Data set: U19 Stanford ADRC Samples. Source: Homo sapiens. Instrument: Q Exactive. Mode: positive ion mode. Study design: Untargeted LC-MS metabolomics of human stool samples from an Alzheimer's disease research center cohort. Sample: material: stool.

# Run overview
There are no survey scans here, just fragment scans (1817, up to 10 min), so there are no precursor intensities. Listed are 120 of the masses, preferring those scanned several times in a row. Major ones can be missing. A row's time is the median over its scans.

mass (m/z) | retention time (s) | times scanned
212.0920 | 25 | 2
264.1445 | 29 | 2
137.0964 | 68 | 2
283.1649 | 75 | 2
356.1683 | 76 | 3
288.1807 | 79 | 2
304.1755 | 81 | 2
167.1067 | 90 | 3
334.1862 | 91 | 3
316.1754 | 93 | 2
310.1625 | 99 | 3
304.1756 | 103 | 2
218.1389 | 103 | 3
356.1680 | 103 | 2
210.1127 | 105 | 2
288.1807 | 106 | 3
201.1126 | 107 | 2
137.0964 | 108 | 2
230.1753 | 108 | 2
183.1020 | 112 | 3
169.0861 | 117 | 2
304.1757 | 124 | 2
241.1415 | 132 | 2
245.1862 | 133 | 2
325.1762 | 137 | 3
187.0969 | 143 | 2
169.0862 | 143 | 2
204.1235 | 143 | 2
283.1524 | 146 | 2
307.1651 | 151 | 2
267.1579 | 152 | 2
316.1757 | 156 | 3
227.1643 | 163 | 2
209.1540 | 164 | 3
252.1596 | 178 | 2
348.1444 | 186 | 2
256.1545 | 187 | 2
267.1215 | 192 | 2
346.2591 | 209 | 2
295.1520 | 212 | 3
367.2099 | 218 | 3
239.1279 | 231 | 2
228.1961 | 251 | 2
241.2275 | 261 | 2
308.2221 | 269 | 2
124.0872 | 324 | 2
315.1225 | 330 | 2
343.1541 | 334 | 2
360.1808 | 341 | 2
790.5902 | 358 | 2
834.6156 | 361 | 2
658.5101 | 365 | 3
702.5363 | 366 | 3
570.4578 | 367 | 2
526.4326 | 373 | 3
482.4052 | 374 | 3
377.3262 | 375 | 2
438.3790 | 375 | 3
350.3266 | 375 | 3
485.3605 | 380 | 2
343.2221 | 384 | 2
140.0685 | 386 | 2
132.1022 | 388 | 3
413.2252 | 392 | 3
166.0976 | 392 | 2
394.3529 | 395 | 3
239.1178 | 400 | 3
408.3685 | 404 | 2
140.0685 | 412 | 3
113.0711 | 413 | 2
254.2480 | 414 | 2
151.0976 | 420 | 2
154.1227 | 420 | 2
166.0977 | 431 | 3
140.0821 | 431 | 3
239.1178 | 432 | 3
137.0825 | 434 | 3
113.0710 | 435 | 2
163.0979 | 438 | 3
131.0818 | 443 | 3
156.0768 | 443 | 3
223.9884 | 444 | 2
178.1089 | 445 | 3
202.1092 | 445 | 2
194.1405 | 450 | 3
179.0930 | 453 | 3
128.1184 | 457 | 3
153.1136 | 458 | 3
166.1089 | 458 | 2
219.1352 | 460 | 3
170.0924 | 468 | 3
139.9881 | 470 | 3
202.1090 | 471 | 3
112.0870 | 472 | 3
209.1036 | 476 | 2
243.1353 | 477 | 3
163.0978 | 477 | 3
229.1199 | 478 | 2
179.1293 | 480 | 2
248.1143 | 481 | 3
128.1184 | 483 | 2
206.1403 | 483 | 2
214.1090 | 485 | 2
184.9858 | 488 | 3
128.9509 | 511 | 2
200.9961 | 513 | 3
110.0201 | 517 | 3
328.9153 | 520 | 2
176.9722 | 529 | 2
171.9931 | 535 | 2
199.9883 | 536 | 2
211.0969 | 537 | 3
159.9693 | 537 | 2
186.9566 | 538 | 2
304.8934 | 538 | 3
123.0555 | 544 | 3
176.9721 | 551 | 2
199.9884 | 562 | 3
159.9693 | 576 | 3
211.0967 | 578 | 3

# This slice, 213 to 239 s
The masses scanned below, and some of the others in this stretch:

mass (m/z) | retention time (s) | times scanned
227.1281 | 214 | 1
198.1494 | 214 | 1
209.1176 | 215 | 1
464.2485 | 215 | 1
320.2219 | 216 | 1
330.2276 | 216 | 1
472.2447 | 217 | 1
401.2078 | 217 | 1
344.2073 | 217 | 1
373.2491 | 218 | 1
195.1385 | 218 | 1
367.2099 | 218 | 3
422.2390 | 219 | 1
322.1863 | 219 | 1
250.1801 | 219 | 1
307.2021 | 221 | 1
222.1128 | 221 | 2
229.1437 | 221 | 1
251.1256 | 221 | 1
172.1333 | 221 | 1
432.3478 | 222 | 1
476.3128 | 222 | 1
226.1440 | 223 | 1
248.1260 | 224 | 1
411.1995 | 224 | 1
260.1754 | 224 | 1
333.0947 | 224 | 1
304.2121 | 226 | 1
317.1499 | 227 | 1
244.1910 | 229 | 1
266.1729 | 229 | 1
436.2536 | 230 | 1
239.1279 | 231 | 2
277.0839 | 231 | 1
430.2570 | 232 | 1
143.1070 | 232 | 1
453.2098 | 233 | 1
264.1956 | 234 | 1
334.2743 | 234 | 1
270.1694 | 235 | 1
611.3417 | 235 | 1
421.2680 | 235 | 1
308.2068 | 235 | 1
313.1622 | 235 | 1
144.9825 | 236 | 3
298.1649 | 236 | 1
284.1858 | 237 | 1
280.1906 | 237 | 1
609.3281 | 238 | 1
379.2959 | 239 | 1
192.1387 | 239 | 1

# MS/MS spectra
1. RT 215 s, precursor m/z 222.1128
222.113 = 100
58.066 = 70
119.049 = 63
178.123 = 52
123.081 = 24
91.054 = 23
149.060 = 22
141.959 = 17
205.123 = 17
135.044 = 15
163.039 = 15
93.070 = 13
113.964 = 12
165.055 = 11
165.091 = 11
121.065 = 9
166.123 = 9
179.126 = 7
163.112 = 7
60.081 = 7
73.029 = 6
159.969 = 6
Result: The ion is C12H16NO3+.
Annotated peaks: 58.066 = C3H8N+; 60.081 = C3H10N+; 73.029 = C3H5O2+; 91.054 = C7H7+; 93.070 = C7H9+; 119.049 = C8H7O+; 121.065 = C8H9O+; 123.081 = C8H11O+ loss of C4H5NO2; 135.044 = C8H7O2+ loss of C4H9NO; 149.060 = C9H9O2+ loss of C3H7NO; 163.039 = C9H7O3+ loss of C3H9N; 163.112 = C11H15O+ loss of CHNO2; 165.055 = C9H9O3+ loss of C3H7N; 165.091 = C10H13O2+ loss of C2H3NO; 166.123 = C10H16NO+ loss of C2O2; 178.123 = C11H16NO+ loss of CO2; 222.113 = C12H16NO3+ precursor

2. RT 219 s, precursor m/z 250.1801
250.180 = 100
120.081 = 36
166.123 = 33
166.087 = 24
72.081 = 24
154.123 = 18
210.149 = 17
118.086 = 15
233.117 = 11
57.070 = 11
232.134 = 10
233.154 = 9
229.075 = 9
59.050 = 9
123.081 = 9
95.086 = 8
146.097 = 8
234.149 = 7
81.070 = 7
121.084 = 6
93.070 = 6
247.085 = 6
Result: Ion formula probably C15H24NO2+.
Annotated peaks: 57.070 = C4H9+; 59.050 = C3H7O+; 72.081 = C4H10N+; 81.070 = C6H9+; 93.070 = C7H9+; 95.086 = C7H11+; 118.086 = C5H12NO2+; 120.081 = C8H10N+; 123.081 = C8H11O+; 146.097 = C10H12N+; 154.123 = C9H16NO+ loss of C6H8O; 166.087 = C9H12NO2+ loss of C6H12; 166.123 = C10H16NO+ loss of C5H8O; 210.149 = C12H20NO2+ loss of C3H4; 233.154 = C15H21O2+ loss of NH3; 234.149 = C14H20NO2+ loss of CH4; 250.180 = C15H24NO2+ precursor

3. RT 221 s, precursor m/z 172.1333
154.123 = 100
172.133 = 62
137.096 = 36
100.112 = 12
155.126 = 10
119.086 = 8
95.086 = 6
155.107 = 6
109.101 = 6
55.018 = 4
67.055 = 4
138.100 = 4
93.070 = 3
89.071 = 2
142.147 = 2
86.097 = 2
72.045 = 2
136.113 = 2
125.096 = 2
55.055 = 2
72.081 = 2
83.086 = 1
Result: [M+H]+ of gabapentin (C9H17NO2); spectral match. NCC1(CC(=O)O)CCCCC1.
Annotated peaks: 55.018 = C3H3O+; 67.055 = C5H7+; 93.070 = C7H9+; 95.086 = C7H11+ loss of C2H7NO2; 109.101 = C8H13+ loss of CH5NO2; 119.086 = C9H11+ loss of 2 H2O + NH3; 136.113 = C9H14N+ loss of 2 H2O; 137.096 = C9H13O+ loss of H2O + NH3; 154.123 = C9H16NO+ loss of H2O; 155.107 = C9H15O2+ loss of NH3; 172.133 = C9H18NO2+ precursor

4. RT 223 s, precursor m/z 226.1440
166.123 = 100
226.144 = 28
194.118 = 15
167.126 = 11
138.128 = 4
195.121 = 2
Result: Likely formula C12H19NO3 ([M+H]+, ion C12H20NO3+). Likely class: Carboxylic acids and derivatives.
Annotated peaks: 166.123 = C10H16NO+ loss of C2H4O2; 194.118 = C11H16NO2+ loss of CH4O; 226.144 = C12H20NO3+ precursor
Candidates for C12H19NO3 [M+H]+, with the chance of each: 20% methyl 2-(3-oxo-2-azaspiro[4.5]decan-2-yl)acetate, COC(=O)CN1CC2(CCCCC2)CC1=O (in silico); 80% other

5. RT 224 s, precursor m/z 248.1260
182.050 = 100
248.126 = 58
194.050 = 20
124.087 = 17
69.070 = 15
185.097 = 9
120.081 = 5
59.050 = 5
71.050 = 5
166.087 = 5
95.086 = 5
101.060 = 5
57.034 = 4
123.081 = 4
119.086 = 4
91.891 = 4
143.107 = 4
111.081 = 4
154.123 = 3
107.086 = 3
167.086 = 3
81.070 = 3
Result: Elutes with scan 4, and the two masses fit one molecule, C12H19NO3, as [M+H]+ there and [M+Na]+ here. The ion is then C12H19NNaO3+.

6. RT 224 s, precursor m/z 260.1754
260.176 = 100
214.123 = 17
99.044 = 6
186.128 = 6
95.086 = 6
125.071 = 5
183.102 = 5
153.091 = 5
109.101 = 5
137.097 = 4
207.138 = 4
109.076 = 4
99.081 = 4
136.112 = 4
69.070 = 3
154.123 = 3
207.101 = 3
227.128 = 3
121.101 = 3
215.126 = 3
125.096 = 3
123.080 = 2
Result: Low-mass fragments fit 154.123 C9H16NO+, 137.097 C9H13O+, 136.112 C9H14N+, 125.096 C8H13O+, 125.071 C6H9N2O+, 121.101 C9H13+, 109.101 C8H13+, 109.076 C6H9N2+, 99.081 C6H11O+, 95.086 C7H11+, 69.070 C5H9+.

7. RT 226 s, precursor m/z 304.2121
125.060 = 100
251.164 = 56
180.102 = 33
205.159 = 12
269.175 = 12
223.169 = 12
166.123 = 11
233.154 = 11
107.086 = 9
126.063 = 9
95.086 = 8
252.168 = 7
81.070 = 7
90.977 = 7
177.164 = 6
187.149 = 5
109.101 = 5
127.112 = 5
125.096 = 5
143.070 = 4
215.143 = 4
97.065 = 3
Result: Likely formula C15H26O5 ([M+NH4]+, ion C15H30NO5+).
Annotated peaks: 81.070 = C6H9+; 95.086 = C7H11+; 107.086 = C8H11+; 109.101 = C8H13+; 125.060 = C7H9O2+; 125.096 = C8H13O+; 127.112 = C8H15O+; 166.123 = C10H16NO+; 177.164 = C13H21+; 187.149 = C14H19+; 205.159 = C14H21O+; 223.169 = C14H23O2+; 233.154 = C15H21O2+; 251.164 = C15H23O3+ loss of 2 H2O + NH3; 269.175 = C15H25O4+ loss of H2O + NH3
Candidates for C15H26O5 [M+NH4]+, with the chance of each: 11% 7-oxopentadecanedioic acid, O=C(O)CCCCCCCC(=O)CCCCCC(=O)O; 89% other

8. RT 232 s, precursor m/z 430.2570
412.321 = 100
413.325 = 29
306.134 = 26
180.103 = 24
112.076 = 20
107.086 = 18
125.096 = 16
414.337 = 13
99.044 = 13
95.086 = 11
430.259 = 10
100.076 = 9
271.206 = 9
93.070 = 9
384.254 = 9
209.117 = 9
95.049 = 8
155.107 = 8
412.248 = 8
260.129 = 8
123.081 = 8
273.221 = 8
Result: Low-mass fragments fit 155.107 C9H15O2+, 125.096 C8H13O+, 123.081 C8H11O+, 112.076 C6H10NO+, 107.086 C8H11+, 100.076 C5H10NO+, 99.044 C5H7O2+, 95.086 C7H11+, 95.049 C6H7O+, 93.070 C7H9+.

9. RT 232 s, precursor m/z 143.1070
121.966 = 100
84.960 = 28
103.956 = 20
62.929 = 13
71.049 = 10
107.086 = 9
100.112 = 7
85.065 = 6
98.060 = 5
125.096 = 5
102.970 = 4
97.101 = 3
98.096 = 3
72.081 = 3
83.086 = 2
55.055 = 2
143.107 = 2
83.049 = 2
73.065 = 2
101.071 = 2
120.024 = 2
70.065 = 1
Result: The ion is C8H15O2+. Much of the strong signal is not assigned to this ion.

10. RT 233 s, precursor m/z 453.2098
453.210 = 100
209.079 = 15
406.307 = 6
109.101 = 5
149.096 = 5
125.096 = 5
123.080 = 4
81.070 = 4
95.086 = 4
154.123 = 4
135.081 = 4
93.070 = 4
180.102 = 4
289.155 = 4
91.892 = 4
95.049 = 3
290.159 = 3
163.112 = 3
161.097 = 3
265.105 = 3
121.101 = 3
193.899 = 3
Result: Ion formula probably C21H34NaO9+.
Annotated peaks: 81.070 = C6H9+; 93.070 = C7H9+; 95.049 = C6H7O+; 95.086 = C7H11+; 109.101 = C8H13+; 121.101 = C9H13+; 123.080 = C8H11O+; 125.096 = C8H13O+; 135.081 = C9H11O+; 149.096 = C10H13O+; 161.097 = C11H13O+; 163.112 = C11H15O+; 209.079 = C9H14NaO4+; 265.105 = C12H18NaO5+; 453.210 = C21H34NaO9+ precursor

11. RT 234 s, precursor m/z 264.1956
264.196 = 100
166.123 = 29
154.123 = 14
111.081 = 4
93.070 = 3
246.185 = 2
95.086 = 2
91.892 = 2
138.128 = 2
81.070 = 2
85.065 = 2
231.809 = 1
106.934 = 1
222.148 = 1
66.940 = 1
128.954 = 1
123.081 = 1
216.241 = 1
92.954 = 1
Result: The ion is C16H26NO2+.
Annotated peaks: 81.070 = C6H9+; 85.065 = C5H9O+; 93.070 = C7H9+; 95.086 = C7H11+; 111.081 = C7H11O+; 123.081 = C8H11O+; 138.128 = C9H16N+; 154.123 = C9H16NO+; 166.123 = C10H16NO+ loss of C6H10O; 222.148 = C13H20NO2+ loss of C3H6; 246.185 = C16H24NO+ loss of H2O; 264.196 = C16H26NO2+ precursor

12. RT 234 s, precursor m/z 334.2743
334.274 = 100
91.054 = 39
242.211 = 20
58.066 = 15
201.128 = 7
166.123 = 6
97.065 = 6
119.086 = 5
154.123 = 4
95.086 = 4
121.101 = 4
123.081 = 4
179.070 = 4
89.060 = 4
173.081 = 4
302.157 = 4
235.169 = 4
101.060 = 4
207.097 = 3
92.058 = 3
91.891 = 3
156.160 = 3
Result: Likely formula C21H36NO2 ([M]+, ion C21H36NO2+).
Annotated peaks: 58.066 = C3H8N+; 91.054 = C7H7+; 95.086 = C7H11+; 97.065 = C6H9O+; 101.060 = C5H9O2+; 119.086 = C9H11+; 121.101 = C9H13+; 123.081 = C8H11O+; 154.123 = C9H16NO+; 166.123 = C10H16NO+; 235.169 = C15H23O2+ loss of C6H13N; 242.211 = C14H28NO2+ loss of C7H8; 334.274 = C21H36NO2+ precursor
Candidates for C21H36NO2 [M]+, with the chance of each: 24% C[N+](C)(CCCCCCCCCCCC(=O)O)Cc1ccccc1 (in silico); 76% other

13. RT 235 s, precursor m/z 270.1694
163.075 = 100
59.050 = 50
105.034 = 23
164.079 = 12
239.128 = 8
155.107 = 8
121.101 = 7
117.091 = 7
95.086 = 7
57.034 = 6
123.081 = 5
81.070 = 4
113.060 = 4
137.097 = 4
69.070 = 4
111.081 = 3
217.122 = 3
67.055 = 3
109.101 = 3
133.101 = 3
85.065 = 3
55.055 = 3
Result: Low-mass fragments fit 155.107 C9H15O2+, 121.101 C9H13+, 117.091 C6H13O2+, 95.086 C7H11+, 59.050 C3H7O+, 57.034 C3H5O+. Candidate ion formulas, none certain: C14H24NO4+, score 0.10.

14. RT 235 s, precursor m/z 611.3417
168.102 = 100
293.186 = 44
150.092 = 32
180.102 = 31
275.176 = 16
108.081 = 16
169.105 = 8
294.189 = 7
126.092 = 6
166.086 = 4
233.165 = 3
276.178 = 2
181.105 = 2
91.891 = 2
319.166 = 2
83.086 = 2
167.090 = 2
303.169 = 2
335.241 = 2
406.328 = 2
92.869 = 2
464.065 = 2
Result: Ion formula probably C33H47N4O7+. Likely class: Tetrapyrroles and derivatives.
Annotated peaks: 108.081 = C7H10N+; 126.092 = C7H12NO+; 150.092 = C9H12NO+; 166.086 = C9H12NO2+; 168.102 = C9H14NO2+; 180.102 = C10H14NO2+; 275.176 = C16H23N2O2+; 293.186 = C16H25N2O3+

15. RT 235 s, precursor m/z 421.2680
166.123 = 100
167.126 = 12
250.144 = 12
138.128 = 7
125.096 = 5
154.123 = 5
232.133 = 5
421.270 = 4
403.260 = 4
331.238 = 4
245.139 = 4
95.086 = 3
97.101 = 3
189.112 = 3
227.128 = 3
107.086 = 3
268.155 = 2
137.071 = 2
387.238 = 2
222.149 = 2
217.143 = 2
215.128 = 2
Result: The ion is C23H37N2O5+.
Annotated peaks: 125.096 = C8H13O+; 138.128 = C9H16N+; 154.123 = C9H16NO+; 166.123 = C10H16NO+; 232.133 = C14H18NO2+; 250.144 = C14H20NO3+; 421.270 = C23H37N2O5+ precursor

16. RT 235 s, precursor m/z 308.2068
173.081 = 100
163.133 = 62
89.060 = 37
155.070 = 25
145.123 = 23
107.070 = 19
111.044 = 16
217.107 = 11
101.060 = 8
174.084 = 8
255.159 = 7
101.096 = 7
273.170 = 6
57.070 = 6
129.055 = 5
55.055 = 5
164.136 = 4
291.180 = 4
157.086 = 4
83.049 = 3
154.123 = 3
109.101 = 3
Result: The ion is C14H30NO6+.
Annotated peaks: 55.055 = C4H7+; 57.070 = C4H9+; 89.060 = C4H9O2+; 101.060 = C5H9O2+; 101.096 = C6H13O+; 107.070 = C4H11O3+; 111.044 = C6H7O2+; 129.055 = C6H9O3+; 145.123 = C8H17O2+; 155.070 = C8H11O3+; 163.133 = C8H19O3+; 255.159 = C14H23O4+ loss of 2 H2O + NH3; 273.170 = C14H25O5+ loss of H2O + NH3; 291.180 = C14H27O6+ loss of NH3

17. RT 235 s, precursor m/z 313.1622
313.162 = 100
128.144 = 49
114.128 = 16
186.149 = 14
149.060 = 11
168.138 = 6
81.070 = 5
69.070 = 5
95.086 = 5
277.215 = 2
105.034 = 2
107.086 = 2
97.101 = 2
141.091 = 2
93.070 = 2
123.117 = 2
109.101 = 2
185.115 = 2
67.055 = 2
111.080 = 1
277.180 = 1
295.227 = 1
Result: The ion is C14H26NaO6+. Another ion of the same compound would help confirm this.

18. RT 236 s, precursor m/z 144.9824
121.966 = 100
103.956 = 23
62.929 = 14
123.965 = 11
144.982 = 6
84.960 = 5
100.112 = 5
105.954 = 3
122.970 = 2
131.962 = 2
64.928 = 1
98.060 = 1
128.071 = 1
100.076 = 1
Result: Reads as inorganic or metal-containing ion.

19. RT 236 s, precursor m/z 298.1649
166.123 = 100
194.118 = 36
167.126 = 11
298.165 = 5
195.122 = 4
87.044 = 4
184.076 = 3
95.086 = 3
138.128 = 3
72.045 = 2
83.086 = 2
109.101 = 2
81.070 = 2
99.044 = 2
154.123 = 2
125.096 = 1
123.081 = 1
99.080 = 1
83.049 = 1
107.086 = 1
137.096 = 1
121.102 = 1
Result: Likely formula C15H23NO5 ([M+H]+, ion C15H24NO5+).
Annotated peaks: 166.123 = C10H16NO+; 194.118 = C11H16NO2+; 298.165 = C15H24NO5+ precursor
Candidates for C15H23NO5 [M+H]+, with the chance of each: 4% C=CCOC(=O)N1CCC(C2CCOCC2C(=O)O)CC1; 4% CC(O)C1C(=O)N2C(C(=O)O)=C(C(O)C(C)(C)C)C(C)C12; 4% CCON=C(CC)C1=C(O)C(C(=O)OC)C(C)(C)CC1=O; 3% CCC(C)C(O)C1=C(C(=O)O)N2C(=O)C(C(C)O)C2C1C; 85% other

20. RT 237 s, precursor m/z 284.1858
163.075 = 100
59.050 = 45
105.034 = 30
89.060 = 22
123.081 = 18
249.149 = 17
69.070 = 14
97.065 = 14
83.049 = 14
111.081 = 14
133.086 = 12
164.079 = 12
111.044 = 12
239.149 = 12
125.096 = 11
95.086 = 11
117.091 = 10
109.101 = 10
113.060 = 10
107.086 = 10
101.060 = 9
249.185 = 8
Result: Ion formula probably C15H26NO4+.
Annotated peaks: 59.050 = C3H7O+; 69.070 = C5H9+; 83.049 = C5H7O+; 95.086 = C7H11+; 97.065 = C6H9O+; 101.060 = C5H9O2+; 105.034 = C7H5O+; 107.086 = C8H11+; 109.101 = C8H13+; 111.044 = C6H7O2+; 111.081 = C7H11O+; 113.060 = C6H9O2+; 117.091 = C6H13O2+; 123.081 = C8H11O+; 125.096 = C8H13O+; 249.149 = C15H21O3+ loss of H2O + NH3

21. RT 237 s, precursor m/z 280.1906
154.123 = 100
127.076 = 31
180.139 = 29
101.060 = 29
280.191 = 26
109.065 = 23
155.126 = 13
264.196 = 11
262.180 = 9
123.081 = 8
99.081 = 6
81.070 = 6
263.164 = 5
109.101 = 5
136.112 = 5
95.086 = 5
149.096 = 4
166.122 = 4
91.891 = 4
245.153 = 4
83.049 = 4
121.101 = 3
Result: The ion is C16H26NO3+.
Annotated peaks: 81.070 = C6H9+; 95.086 = C7H11+; 99.081 = C6H11O+; 101.060 = C5H9O2+; 109.065 = C7H9O+; 109.101 = C8H13+; 123.081 = C8H11O+; 127.076 = C7H11O2+; 136.112 = C9H14N+; 154.123 = C9H16NO+; 180.139 = C11H18NO+; 262.180 = C16H24NO2+ loss of H2O; 263.164 = C16H23O3+ loss of NH3; 280.191 = C16H26NO3+ precursor

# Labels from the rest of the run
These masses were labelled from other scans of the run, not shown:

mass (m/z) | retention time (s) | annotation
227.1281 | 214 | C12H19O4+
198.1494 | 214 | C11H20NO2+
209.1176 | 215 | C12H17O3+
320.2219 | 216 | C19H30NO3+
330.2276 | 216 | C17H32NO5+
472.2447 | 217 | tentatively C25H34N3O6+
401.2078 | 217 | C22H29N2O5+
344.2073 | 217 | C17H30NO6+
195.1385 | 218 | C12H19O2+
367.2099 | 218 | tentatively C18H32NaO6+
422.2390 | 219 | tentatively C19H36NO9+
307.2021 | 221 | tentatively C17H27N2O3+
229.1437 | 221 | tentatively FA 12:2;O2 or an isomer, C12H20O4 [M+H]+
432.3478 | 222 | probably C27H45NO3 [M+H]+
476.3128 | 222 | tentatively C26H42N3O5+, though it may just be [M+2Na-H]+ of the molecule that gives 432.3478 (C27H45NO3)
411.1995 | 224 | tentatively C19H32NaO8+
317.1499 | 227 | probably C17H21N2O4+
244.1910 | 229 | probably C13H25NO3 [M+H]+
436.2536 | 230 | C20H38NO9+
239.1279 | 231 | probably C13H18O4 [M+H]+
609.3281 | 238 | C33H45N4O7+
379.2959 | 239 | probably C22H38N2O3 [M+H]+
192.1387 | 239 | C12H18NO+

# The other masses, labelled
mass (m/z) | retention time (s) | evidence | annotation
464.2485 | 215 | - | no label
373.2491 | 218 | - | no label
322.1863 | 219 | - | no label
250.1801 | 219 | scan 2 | tentatively C15H24NO2+
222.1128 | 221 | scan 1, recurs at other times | C12H16NO3+ (perhaps background, or a peak's tail)
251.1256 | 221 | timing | probably [M+Na]+ of the molecule that gives 229.1437 (tentatively FA 12:2;O2 or an isomer)
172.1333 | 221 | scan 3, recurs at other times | putatively gabapentin, C9H17NO2 [M+H]+ (perhaps background, or a peak's tail)
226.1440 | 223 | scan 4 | probably C12H19NO3 [M+H]+
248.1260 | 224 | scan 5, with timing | probably [M+Na]+ of the molecule that gives 226.1440 (C12H19NO3)
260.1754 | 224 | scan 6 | no label
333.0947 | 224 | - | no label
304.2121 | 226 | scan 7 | probably C15H26O5 [M+NH4]+
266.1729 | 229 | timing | probably [M+Na]+ of the molecule that gives 244.1910 (C13H25NO3)
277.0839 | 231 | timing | probably [M+K]+ of the molecule that gives 239.1279 (C13H18O4)
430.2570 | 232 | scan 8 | no label
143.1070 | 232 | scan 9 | probably C8H15O2+ (the spectrum may be mixed)
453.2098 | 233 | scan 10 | tentatively C21H34NaO9+
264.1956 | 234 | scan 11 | C16H26NO2+
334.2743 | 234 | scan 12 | probably C21H36NO2 [M]+
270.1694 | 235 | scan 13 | no label
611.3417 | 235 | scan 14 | tentatively C33H47N4O7+
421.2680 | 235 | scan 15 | C23H37N2O5+
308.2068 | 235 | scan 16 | C14H30NO6+
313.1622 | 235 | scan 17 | probably C14H26NaO6+
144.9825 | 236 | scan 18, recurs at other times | probably an inorganic or metal-containing ion (perhaps background, or a peak's tail)
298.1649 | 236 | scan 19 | probably C15H23NO5 [M+H]+
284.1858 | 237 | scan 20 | tentatively C15H26NO4+
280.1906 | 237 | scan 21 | C16H26NO3+

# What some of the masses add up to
- At 221 s, 2 masses probably come from one molecule, tentatively FA 12:2;O2 or an isomer (C12H20O4): 229.1437 [M+H]+ and 251.1256 [M+Na]+.
- At 223 s, 2 masses probably come from one molecule, C12H19NO3: 226.1440 [M+H]+ and 248.1260 [M+Na]+.
- At 229 s, 2 masses probably come from one molecule, C13H25NO3: 244.1910 [M+H]+ and 266.1729 [M+Na]+.
- At 231 s, 2 masses probably come from one molecule, C13H18O4: 239.1279 [M+H]+ and 277.0839 [M+K]+.